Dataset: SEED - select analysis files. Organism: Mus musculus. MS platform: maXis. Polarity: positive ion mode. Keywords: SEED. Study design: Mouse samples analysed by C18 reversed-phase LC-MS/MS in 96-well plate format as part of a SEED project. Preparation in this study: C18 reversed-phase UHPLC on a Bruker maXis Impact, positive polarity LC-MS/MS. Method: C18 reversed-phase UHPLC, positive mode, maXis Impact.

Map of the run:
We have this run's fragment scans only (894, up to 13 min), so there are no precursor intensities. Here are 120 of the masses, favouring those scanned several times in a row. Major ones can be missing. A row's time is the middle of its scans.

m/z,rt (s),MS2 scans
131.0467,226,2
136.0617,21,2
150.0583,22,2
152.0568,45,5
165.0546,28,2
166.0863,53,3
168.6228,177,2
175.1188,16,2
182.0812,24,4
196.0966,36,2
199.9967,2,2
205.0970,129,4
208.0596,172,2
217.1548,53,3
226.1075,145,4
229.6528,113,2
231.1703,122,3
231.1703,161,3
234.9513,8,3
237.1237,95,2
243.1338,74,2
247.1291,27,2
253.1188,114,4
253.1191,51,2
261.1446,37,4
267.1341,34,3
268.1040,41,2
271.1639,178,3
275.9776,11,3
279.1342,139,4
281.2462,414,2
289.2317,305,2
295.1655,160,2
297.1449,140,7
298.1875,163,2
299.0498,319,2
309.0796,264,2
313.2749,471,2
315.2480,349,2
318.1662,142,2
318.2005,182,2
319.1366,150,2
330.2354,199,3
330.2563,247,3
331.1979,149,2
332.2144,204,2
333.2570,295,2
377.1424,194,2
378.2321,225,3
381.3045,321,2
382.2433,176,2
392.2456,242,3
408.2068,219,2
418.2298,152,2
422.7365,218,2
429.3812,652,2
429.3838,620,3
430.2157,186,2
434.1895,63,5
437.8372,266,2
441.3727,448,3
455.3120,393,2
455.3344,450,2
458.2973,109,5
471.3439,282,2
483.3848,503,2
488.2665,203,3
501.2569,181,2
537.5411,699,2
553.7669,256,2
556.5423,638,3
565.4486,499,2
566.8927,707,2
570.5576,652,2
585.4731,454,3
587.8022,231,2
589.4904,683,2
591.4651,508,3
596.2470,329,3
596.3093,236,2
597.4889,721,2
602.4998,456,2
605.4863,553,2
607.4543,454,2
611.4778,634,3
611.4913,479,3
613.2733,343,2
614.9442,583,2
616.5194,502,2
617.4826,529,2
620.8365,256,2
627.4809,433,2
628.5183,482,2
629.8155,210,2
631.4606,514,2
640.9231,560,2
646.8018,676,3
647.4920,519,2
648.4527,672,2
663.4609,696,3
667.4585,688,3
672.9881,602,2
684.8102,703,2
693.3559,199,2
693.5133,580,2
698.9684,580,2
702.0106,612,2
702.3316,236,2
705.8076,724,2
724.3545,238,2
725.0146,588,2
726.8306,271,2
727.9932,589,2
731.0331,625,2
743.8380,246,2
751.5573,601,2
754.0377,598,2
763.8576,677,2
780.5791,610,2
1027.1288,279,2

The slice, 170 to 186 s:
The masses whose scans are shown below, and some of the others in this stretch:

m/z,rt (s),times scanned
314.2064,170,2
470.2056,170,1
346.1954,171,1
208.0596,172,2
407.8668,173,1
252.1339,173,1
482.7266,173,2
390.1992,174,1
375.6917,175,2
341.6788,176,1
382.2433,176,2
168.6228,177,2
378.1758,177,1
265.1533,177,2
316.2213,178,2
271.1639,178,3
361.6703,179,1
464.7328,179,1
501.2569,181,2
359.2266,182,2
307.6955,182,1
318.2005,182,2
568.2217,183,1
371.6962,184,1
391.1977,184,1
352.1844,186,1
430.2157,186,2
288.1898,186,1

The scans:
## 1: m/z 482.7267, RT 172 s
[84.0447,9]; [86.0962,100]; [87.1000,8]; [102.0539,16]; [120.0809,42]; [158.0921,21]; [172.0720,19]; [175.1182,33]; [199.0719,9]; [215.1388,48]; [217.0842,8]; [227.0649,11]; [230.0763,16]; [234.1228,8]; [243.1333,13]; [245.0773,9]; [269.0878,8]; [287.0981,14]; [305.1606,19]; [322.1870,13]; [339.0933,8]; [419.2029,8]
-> By mass alone: 120.0809 C8H10N+, 102.0539 C4H8NO2+, 86.0962 C5H12N+, 84.0447 C4H6NO+.

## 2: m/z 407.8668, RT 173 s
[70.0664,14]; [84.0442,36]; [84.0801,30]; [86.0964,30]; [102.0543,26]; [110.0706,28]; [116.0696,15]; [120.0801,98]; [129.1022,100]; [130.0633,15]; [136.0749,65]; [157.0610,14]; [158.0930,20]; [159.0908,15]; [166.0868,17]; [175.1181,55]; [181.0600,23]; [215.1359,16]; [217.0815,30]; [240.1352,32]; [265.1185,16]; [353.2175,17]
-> By mass alone: 120.0801 C8H10N+, 116.0696 C5H10NO2+, 102.0543 C4H8NO2+, 86.0964 C5H12N+, 84.0801 C5H10N+, 84.0442 C4H6NO+.

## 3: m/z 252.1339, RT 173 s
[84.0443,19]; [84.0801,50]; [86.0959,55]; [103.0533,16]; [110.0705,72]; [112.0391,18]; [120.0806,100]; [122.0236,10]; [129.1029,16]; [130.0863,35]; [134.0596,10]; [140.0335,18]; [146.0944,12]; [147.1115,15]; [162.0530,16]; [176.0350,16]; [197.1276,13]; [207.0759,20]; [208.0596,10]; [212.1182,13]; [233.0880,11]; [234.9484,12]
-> Losses from the precursor: C2H7N to 207.0759. By mass alone: 129.1029 C6H13N2O+, 120.0806 C8H10N+, 112.0391 C5H6NO2+, 86.0959 C5H12N+, 84.0801 C5H10N+, 84.0443 C4H6NO+. Ranked ion formulas (unconfirmed): C12H18N3O3+, score 0.44.

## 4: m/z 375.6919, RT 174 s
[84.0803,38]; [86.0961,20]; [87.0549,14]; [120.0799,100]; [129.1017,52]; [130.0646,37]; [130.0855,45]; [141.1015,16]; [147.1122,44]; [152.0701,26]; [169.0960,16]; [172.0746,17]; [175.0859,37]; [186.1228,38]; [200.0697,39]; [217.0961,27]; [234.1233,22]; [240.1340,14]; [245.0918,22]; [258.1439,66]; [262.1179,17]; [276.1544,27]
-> By mass alone: 130.0646 C9H8N+, 87.0549 C3H7N2O+, 86.0961 C5H12N+, 84.0803 C5H10N+.

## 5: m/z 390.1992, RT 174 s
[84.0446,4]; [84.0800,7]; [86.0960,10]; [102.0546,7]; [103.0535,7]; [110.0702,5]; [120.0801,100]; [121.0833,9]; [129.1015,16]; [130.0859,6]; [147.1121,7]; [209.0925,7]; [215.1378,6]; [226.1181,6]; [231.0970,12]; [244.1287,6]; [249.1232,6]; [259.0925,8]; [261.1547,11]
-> Losses from the precursor: C5H7NO3 to 261.1547. By mass alone: 120.0801 C8H10N+, 102.0546 C4H8NO2+, 86.0960 C5H12N+, 84.0800 C5H10N+.

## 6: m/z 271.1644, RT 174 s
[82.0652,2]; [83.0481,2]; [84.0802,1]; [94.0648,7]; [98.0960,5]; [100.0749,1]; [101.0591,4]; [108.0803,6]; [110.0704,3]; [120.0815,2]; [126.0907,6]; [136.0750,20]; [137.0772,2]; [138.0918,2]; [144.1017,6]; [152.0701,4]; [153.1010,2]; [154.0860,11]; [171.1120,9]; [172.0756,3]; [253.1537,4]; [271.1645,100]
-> Ion C13H23N2O4+, likely [M+H]+ of C13H22N2O4; structure open.
Chance of each structure for C13H22N2O4 [M+H]+:
- O=C(O)CCCCN=CCC=NCCCCC(=O)O (in silico) (0.10)
- something else (0.90)
Fragment ions:
- 82.0652 C5H8N+
- 83.0481 C5H7O+
- 84.0802 C5H10N+
- 94.0648 C6H8N+
- 98.0960 C6H12N+
- 100.0749 C5H10NO+
- 101.0591 C5H9O2+
- 108.0803 C7H10N+
- 120.0815 C8H10N+
- 126.0907 C7H12NO+
- 136.0750 C8H10NO+
- 138.0918 C8H12NO+
- 144.1017 C7H14NO2+
- 152.0701 C8H10NO2+
- 153.1010 C8H13N2O+
- 154.0860 C8H12NO2+
- 171.1120 C8H15N2O2+
- 172.0756 C11H10NO+
- 253.1537 C13H21N2O3+ (loss of H2O)
- 271.1645 C13H23N2O4+ precursor

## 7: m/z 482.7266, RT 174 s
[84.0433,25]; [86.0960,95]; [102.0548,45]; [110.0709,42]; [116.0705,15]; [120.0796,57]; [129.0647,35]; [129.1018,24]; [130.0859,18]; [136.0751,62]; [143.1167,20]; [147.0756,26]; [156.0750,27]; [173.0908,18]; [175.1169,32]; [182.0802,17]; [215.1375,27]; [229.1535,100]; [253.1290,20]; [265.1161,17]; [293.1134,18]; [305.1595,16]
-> By mass alone: 116.0705 C5H10NO2+, 102.0548 C4H8NO2+, 86.0960 C5H12N+.

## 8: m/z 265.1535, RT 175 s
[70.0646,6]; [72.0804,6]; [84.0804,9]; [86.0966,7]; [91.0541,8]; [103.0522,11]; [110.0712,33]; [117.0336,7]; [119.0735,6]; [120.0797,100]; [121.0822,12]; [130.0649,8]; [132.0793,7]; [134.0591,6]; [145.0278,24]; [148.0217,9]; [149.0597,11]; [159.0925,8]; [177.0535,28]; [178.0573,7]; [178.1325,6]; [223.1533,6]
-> Ion C14H21N2O3+, likely [M+H]+ of C14H20N2O3; structure open.
Chance of each structure for C14H20N2O3 [M+H]+:
- Feruloylputrescine, COc1cc(C=CC(=O)NCCCCN)ccc1O (0.10)
- Phenylalanylvaline, CC(C)C(NC(=O)C(N)Cc1ccccc1)C(=O)O (0.05)
- something else (0.85)
Fragment ions:
- 70.0646 C4H8N+
- 72.0804 C4H10N+
- 84.0804 C5H10N+
- 86.0966 C5H12N+
- 91.0541 C7H7+
- 117.0336 C8H5O+
- 120.0797 C8H10N+
- 130.0649 C9H8N+
- 132.0793 C9H10N+
- 134.0591 C8H8NO+
- 145.0278 C9H5O2+
- 149.0597 C9H9O2+
- 159.0925 C10H11N2+
- 177.0535 C10H9O3+ (loss of C4H12N2)

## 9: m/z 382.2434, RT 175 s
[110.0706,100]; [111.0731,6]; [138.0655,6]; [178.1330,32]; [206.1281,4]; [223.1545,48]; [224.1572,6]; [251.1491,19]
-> Ion C18H32N5O4+, likely [M+H]+ of C18H31N5O4; structure open.
Chance of each structure for C18H31N5O4 [M+H]+:
- CC(C)CC(NC(=O)C(CC(C)C)NC(=O)C(N)Cc1cnc[nH]1)C(=O)O (0.16)
- CCC(C)C(NC(=O)C(CC(C)C)NC(=O)C(N)Cc1cnc[nH]1)C(=O)O (0.08)
- CCC(C)C(NC(=O)C(NC(=O)C(N)Cc1cnc[nH]1)C(C)CC)C(=O)O (0.08)
- CCC(C)C(NC(=O)C(N)Cc1cnc[nH]1)C(=O)NC(CC(C)C)C(=O)O (0.06)
- something else (0.62)
Fragment ions:
- 110.0706 C5H8N3+
- 138.0655 C6H8N3O+
- 178.1330 C10H16N3+
- 206.1281 C11H16N3O+
- 223.1545 C11H19N4O+
- 251.1491 C12H19N4O2+

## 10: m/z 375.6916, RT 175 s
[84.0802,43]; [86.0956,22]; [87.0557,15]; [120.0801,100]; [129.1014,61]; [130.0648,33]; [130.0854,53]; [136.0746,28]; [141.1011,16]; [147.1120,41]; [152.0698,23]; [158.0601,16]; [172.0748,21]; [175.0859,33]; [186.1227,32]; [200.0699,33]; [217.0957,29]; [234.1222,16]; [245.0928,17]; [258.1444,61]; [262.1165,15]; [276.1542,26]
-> By mass alone: 130.0648 C9H8N+, 120.0801 C8H10N+, 87.0557 C3H7N2O+, 86.0956 C5H12N+, 84.0802 C5H10N+.

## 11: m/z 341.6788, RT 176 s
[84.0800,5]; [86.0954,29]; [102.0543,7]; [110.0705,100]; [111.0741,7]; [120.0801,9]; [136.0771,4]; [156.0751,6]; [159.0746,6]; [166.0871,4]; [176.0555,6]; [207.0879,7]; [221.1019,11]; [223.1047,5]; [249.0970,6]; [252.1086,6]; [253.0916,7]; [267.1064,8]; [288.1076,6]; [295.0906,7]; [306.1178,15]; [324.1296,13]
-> By mass alone: 102.0543 C4H8NO2+, 86.0954 C5H12N+.

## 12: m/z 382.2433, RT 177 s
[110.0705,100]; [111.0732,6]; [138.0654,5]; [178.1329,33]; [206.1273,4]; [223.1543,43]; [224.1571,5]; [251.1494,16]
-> Ion C18H32N5O4+, likely [M+H]+ of C18H31N5O4; structure open.
Chance of each structure for C18H31N5O4 [M+H]+:
- CC(C)CC(NC(=O)C(CC(C)C)NC(=O)C(N)Cc1cnc[nH]1)C(=O)O (0.16)
- CCC(C)C(NC(=O)C(CC(C)C)NC(=O)C(N)Cc1cnc[nH]1)C(=O)O (0.08)
- CCC(C)C(NC(=O)C(NC(=O)C(N)Cc1cnc[nH]1)C(C)CC)C(=O)O (0.08)
- CCC(C)C(NC(=O)C(N)Cc1cnc[nH]1)C(=O)NC(CC(C)C)C(=O)O (0.06)
- something else (0.62)
Fragment ions:
- 110.0705 C5H8N3+
- 138.0654 C6H8N3O+
- 178.1329 C10H16N3+
- 206.1273 C11H16N3O+
- 223.1543 C11H19N4O+
- 251.1494 C12H19N4O2+

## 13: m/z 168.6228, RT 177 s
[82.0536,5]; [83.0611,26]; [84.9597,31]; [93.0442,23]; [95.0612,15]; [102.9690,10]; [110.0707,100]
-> No annotation.

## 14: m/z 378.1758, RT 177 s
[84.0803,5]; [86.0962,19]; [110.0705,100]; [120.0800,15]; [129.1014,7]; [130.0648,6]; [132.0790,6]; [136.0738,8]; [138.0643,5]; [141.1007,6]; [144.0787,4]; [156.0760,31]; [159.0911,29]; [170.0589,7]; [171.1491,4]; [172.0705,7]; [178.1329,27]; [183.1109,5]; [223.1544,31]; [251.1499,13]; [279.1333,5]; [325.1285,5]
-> By mass alone: 130.0648 C9H8N+, 86.0962 C5H12N+.

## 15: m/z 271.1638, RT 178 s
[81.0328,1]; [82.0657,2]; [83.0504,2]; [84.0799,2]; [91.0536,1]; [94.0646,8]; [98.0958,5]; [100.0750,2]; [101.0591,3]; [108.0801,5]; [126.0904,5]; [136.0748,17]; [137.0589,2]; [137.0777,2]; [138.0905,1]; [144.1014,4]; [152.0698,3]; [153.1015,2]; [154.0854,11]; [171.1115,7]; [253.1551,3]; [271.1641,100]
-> Ion C13H23N2O4+, likely [M+H]+ of C13H22N2O4; structure open.
Chance of each structure for C13H22N2O4 [M+H]+:
- O=C(O)CCCCN=CCC=NCCCCC(=O)O (in silico) (0.10)
- something else (0.90)
Fragment ions:
- 81.0328 C5H5O+
- 82.0657 C5H8N+
- 84.0799 C5H10N+
- 91.0536 C7H7+
- 94.0646 C6H8N+
- 98.0958 C6H12N+
- 100.0750 C5H10NO+
- 101.0591 C5H9O2+
- 108.0801 C7H10N+
- 126.0904 C7H12NO+
- 136.0748 C8H10NO+
- 137.0589 C8H9O2+
- 138.0905 C8H12NO+
- 144.1014 C7H14NO2+
- 152.0698 C8H10NO2+
- 153.1015 C8H13N2O+
- 154.0854 C8H12NO2+
- 171.1115 C8H15N2O2+
- 253.1551 C13H21N2O3+ (loss of H2O)
- 271.1641 C13H23N2O4+ precursor

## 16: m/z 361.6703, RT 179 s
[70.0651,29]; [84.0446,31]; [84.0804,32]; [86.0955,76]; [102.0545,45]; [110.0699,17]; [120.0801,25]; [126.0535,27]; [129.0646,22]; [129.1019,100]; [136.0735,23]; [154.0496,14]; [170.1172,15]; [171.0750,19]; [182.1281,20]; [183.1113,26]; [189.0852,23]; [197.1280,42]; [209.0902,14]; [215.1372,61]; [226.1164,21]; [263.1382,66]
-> By mass alone: 120.0801 C8H10N+, 102.0545 C4H8NO2+, 86.0955 C5H12N+, 84.0804 C5H10N+, 84.0446 C4H6NO+, 70.0651 C4H8N+.

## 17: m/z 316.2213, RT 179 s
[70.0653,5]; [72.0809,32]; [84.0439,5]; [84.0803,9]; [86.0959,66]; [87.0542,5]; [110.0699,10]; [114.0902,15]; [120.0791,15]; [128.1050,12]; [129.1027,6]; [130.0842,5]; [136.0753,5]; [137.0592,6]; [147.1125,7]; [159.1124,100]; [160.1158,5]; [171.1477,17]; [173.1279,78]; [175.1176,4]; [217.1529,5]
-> Ion C15H30N3O4+, likely [M+H]+ of C15H29N3O4; structure open. A better scan would help confirm this.
Fragment ions:
- 70.0653 C4H8N+
- 72.0809 C4H10N+
- 84.0439 C4H6NO+
- 84.0803 C5H10N+
- 86.0959 C5H12N+
- 87.0542 C3H7N2O+
- 110.0699 C5H8N3+
- 114.0902 C6H12NO+
- 120.0791 C8H10N+
- 129.1027 C6H13N2O+
- 136.0753 C8H10NO+
- 137.0592 C8H9O2+
- 147.1125 C6H15N2O2+
- 159.1124 C7H15N2O2+
- 171.1477 C9H19N2O+
- 173.1279 C8H17N2O2+
- 217.1529 C10H21N2O3+ (loss of C5H9NO)

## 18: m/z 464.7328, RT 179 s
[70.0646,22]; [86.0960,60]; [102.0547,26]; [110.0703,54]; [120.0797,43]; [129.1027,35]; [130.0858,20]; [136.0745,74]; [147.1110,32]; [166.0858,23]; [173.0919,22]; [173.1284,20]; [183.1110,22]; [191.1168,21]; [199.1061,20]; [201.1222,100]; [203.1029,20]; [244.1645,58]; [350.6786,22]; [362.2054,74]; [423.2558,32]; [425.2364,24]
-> By mass alone: 147.1110 C6H15N2O2+, 129.1027 C6H13N2O+, 102.0547 C4H8NO2+, 86.0960 C5H12N+, 70.0646 C4H8N+.

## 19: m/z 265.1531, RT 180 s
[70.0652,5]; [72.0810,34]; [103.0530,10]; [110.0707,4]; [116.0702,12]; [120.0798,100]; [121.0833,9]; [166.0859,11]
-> Ion C14H21N2O3+, likely [M+H]+ of C14H20N2O3; structure open.
Chance of each structure for C14H20N2O3 [M+H]+:
- Valylphenylalanine, CC(C)C(N)C(=O)NC(Cc1ccccc1)C(=O)O (0.10)
- something else (0.90)
Fragment ions:
- 70.0652 C4H8N+
- 72.0810 C4H10N+
- 103.0530 C8H7+
- 116.0702 C5H10NO2+
- 120.0798 C8H10N+
- 166.0859 C9H12NO2+ (loss of C5H9NO)

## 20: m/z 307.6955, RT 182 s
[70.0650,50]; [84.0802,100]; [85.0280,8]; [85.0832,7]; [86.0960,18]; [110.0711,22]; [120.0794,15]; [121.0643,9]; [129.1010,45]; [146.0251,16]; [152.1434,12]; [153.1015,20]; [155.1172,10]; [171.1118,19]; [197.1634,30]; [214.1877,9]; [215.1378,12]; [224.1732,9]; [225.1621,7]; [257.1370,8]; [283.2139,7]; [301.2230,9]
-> By mass alone: 86.0960 C5H12N+, 85.0280 C4H5O2+, 84.0802 C5H10N+, 70.0650 C4H8N+.

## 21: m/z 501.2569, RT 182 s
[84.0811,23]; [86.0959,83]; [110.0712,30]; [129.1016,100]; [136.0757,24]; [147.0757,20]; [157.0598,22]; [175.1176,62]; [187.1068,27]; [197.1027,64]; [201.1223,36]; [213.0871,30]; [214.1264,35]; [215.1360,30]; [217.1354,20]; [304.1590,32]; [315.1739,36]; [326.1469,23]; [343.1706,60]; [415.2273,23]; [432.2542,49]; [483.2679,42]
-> By mass alone: 86.0959 C5H12N+, 84.0811 C5H10N+.

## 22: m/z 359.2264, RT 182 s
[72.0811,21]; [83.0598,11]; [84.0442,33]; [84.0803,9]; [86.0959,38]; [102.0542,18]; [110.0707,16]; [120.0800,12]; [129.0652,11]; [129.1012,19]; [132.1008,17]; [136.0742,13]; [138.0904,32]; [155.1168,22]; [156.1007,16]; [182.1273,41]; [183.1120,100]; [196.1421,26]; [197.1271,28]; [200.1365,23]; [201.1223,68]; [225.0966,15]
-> Ion C16H31N4O5+, likely [M+H]+ of C16H30N4O5; structure open.
Fragment ions:
- 72.0811 C4H10N+
- 83.0598 C4H7N2+
- 84.0442 C4H6NO+
- 84.0803 C5H10N+
- 86.0959 C5H12N+
- 102.0542 C4H8NO2+
- 110.0707 C5H8N3+
- 120.0800 C8H10N+
- 129.0652 C5H9N2O2+
- 129.1012 C6H13N2O+
- 132.1008 C6H14NO2+
- 138.0904 C8H12NO+
- 155.1168 C8H15N2O+
- 156.1007 C8H14NO2+
- 182.1273 C9H16N3O+
- 183.1120 C9H15N2O2+
- 197.1271 C10H17N2O2+
- 201.1223 C9H17N2O3+

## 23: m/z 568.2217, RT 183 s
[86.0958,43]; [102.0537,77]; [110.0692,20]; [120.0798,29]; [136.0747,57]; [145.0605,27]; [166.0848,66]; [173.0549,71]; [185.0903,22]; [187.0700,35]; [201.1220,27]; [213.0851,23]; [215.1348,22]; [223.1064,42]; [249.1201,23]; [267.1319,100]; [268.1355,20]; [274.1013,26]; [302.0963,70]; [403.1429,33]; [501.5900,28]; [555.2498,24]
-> Ion C24H34N5O11+, likely [M+H]+ of C24H33N5O11; structure open.
Chance of each structure for C24H33N5O11 [M+H]+:
- CC(O)C(NC(=O)C(CCC(=O)O)NC(=O)CNC(=O)C(N)CC(=O)O)C(=O)NC(Cc1ccccc1)C(=O)O (in silico) (0.14)
- something else (0.86)
Fragment ions:
- 86.0958 C5H12N+
- 102.0537 C4H8NO2+
- 120.0798 C8H10N+
- 136.0747 C8H10NO+
- 145.0605 C5H9N2O3+
- 166.0848 C9H12NO2+
- 173.0549 C6H9N2O4+
- 187.0700 C7H11N2O4+
- 201.1220 C9H17N2O3+
- 223.1064 C11H15N2O3+
- 274.1013 C10H16N3O6+
- 403.1429 C15H23N4O9+

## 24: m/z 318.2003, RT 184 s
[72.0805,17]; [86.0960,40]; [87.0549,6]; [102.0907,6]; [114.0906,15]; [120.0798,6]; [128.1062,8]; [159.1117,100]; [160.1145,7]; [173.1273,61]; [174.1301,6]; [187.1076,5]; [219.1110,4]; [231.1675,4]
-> Ion C14H28N3O5+, likely [M+H]+ of C14H27N3O5; structure open.
Chance of each structure for C14H27N3O5 [M+H]+:
- Ser-Val-Ile, CCC(C)C(NC(=O)C(NC(=O)C(N)CO)C(C)C)C(=O)O (0.20)
- Ser-Val-Leu, CC(C)CC(NC(=O)C(NC(=O)C(N)CO)C(C)C)C(=O)O (0.15)
- Ser-Leu-Val, CC(C)CC(NC(=O)C(N)CO)C(=O)NC(C(=O)O)C(C)C (0.07)
- something else (0.58)
Fragment ions:
- 72.0805 C4H10N+
- 86.0960 C5H12N+
- 87.0549 C3H7N2O+
- 102.0907 C5H12NO+
- 114.0906 C6H12NO+
- 120.0798 C8H10N+
- 128.1062 C7H14NO+
- 159.1117 C7H15N2O2+
- 173.1273 C8H17N2O2+
- 187.1076 C8H15N2O3+
- 219.1110 C12H15N2O2+

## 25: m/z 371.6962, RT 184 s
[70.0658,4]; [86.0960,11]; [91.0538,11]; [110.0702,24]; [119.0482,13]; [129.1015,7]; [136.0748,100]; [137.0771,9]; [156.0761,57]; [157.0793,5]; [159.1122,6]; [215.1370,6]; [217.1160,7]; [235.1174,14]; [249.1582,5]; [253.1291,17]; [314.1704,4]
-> By mass alone: 91.0538 C7H7+, 86.0960 C5H12N+.

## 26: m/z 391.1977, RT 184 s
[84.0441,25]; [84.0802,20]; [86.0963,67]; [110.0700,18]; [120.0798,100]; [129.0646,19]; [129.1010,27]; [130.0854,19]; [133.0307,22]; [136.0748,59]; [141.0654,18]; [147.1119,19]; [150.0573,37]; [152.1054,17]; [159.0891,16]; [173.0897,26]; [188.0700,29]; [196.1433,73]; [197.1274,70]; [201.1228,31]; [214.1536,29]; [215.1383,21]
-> Ion C16H31N4O5S+, likely [M+H]+ of C16H30N4O5S; structure open.
Fragment ions:
- 84.0441 C4H6NO+
- 84.0802 C5H10N+
- 86.0963 C5H12N+
- 110.0700 C5H8N3+
- 120.0798 C8H10N+
- 129.0646 C5H9N2O2+
- 129.1010 C6H13N2O+
- 130.0854 C6H12NO2+
- 133.0307 C5H9O2S+
- 136.0748 C8H10NO+
- 141.0654 C6H9N2O2+
- 147.1119 C6H15N2O2+
- 150.0573 C5H12NO2S+
- 188.0700 C11H10NO2+
- 196.1433 C10H18N3O+
- 197.1274 C10H17N2O2+
- 201.1228 C9H17N2O3+
- 214.1536 C10H20N3O2+
- 215.1383 C10H19N2O3+

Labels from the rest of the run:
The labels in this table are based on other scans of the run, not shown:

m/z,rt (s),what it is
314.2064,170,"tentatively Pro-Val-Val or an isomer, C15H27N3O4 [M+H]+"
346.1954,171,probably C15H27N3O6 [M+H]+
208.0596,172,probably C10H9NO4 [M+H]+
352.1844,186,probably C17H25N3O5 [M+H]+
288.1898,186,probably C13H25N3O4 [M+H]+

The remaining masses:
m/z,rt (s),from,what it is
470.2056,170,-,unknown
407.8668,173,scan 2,unknown
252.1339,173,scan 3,unknown
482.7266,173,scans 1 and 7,unknown
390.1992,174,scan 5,unknown
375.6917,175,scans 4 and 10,unknown
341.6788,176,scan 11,unknown
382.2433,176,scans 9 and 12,probably C18H31N5O4 [M+H]+
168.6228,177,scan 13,unknown
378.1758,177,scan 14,unknown
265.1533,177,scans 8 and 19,probably C14H20N2O3 [M+H]+
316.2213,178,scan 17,probably C15H29N3O4 [M+H]+
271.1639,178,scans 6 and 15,probably C13H22N2O4 [M+H]+
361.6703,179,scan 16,unknown
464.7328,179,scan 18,unknown
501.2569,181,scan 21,unknown
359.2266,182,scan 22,probably C16H30N4O5 [M+H]+
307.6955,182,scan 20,unknown
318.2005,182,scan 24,probably C14H27N3O5 [M+H]+
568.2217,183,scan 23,probably C24H33N5O11 [M+H]+
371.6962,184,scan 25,unknown
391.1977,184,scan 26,probably C16H30N4O5S [M+H]+
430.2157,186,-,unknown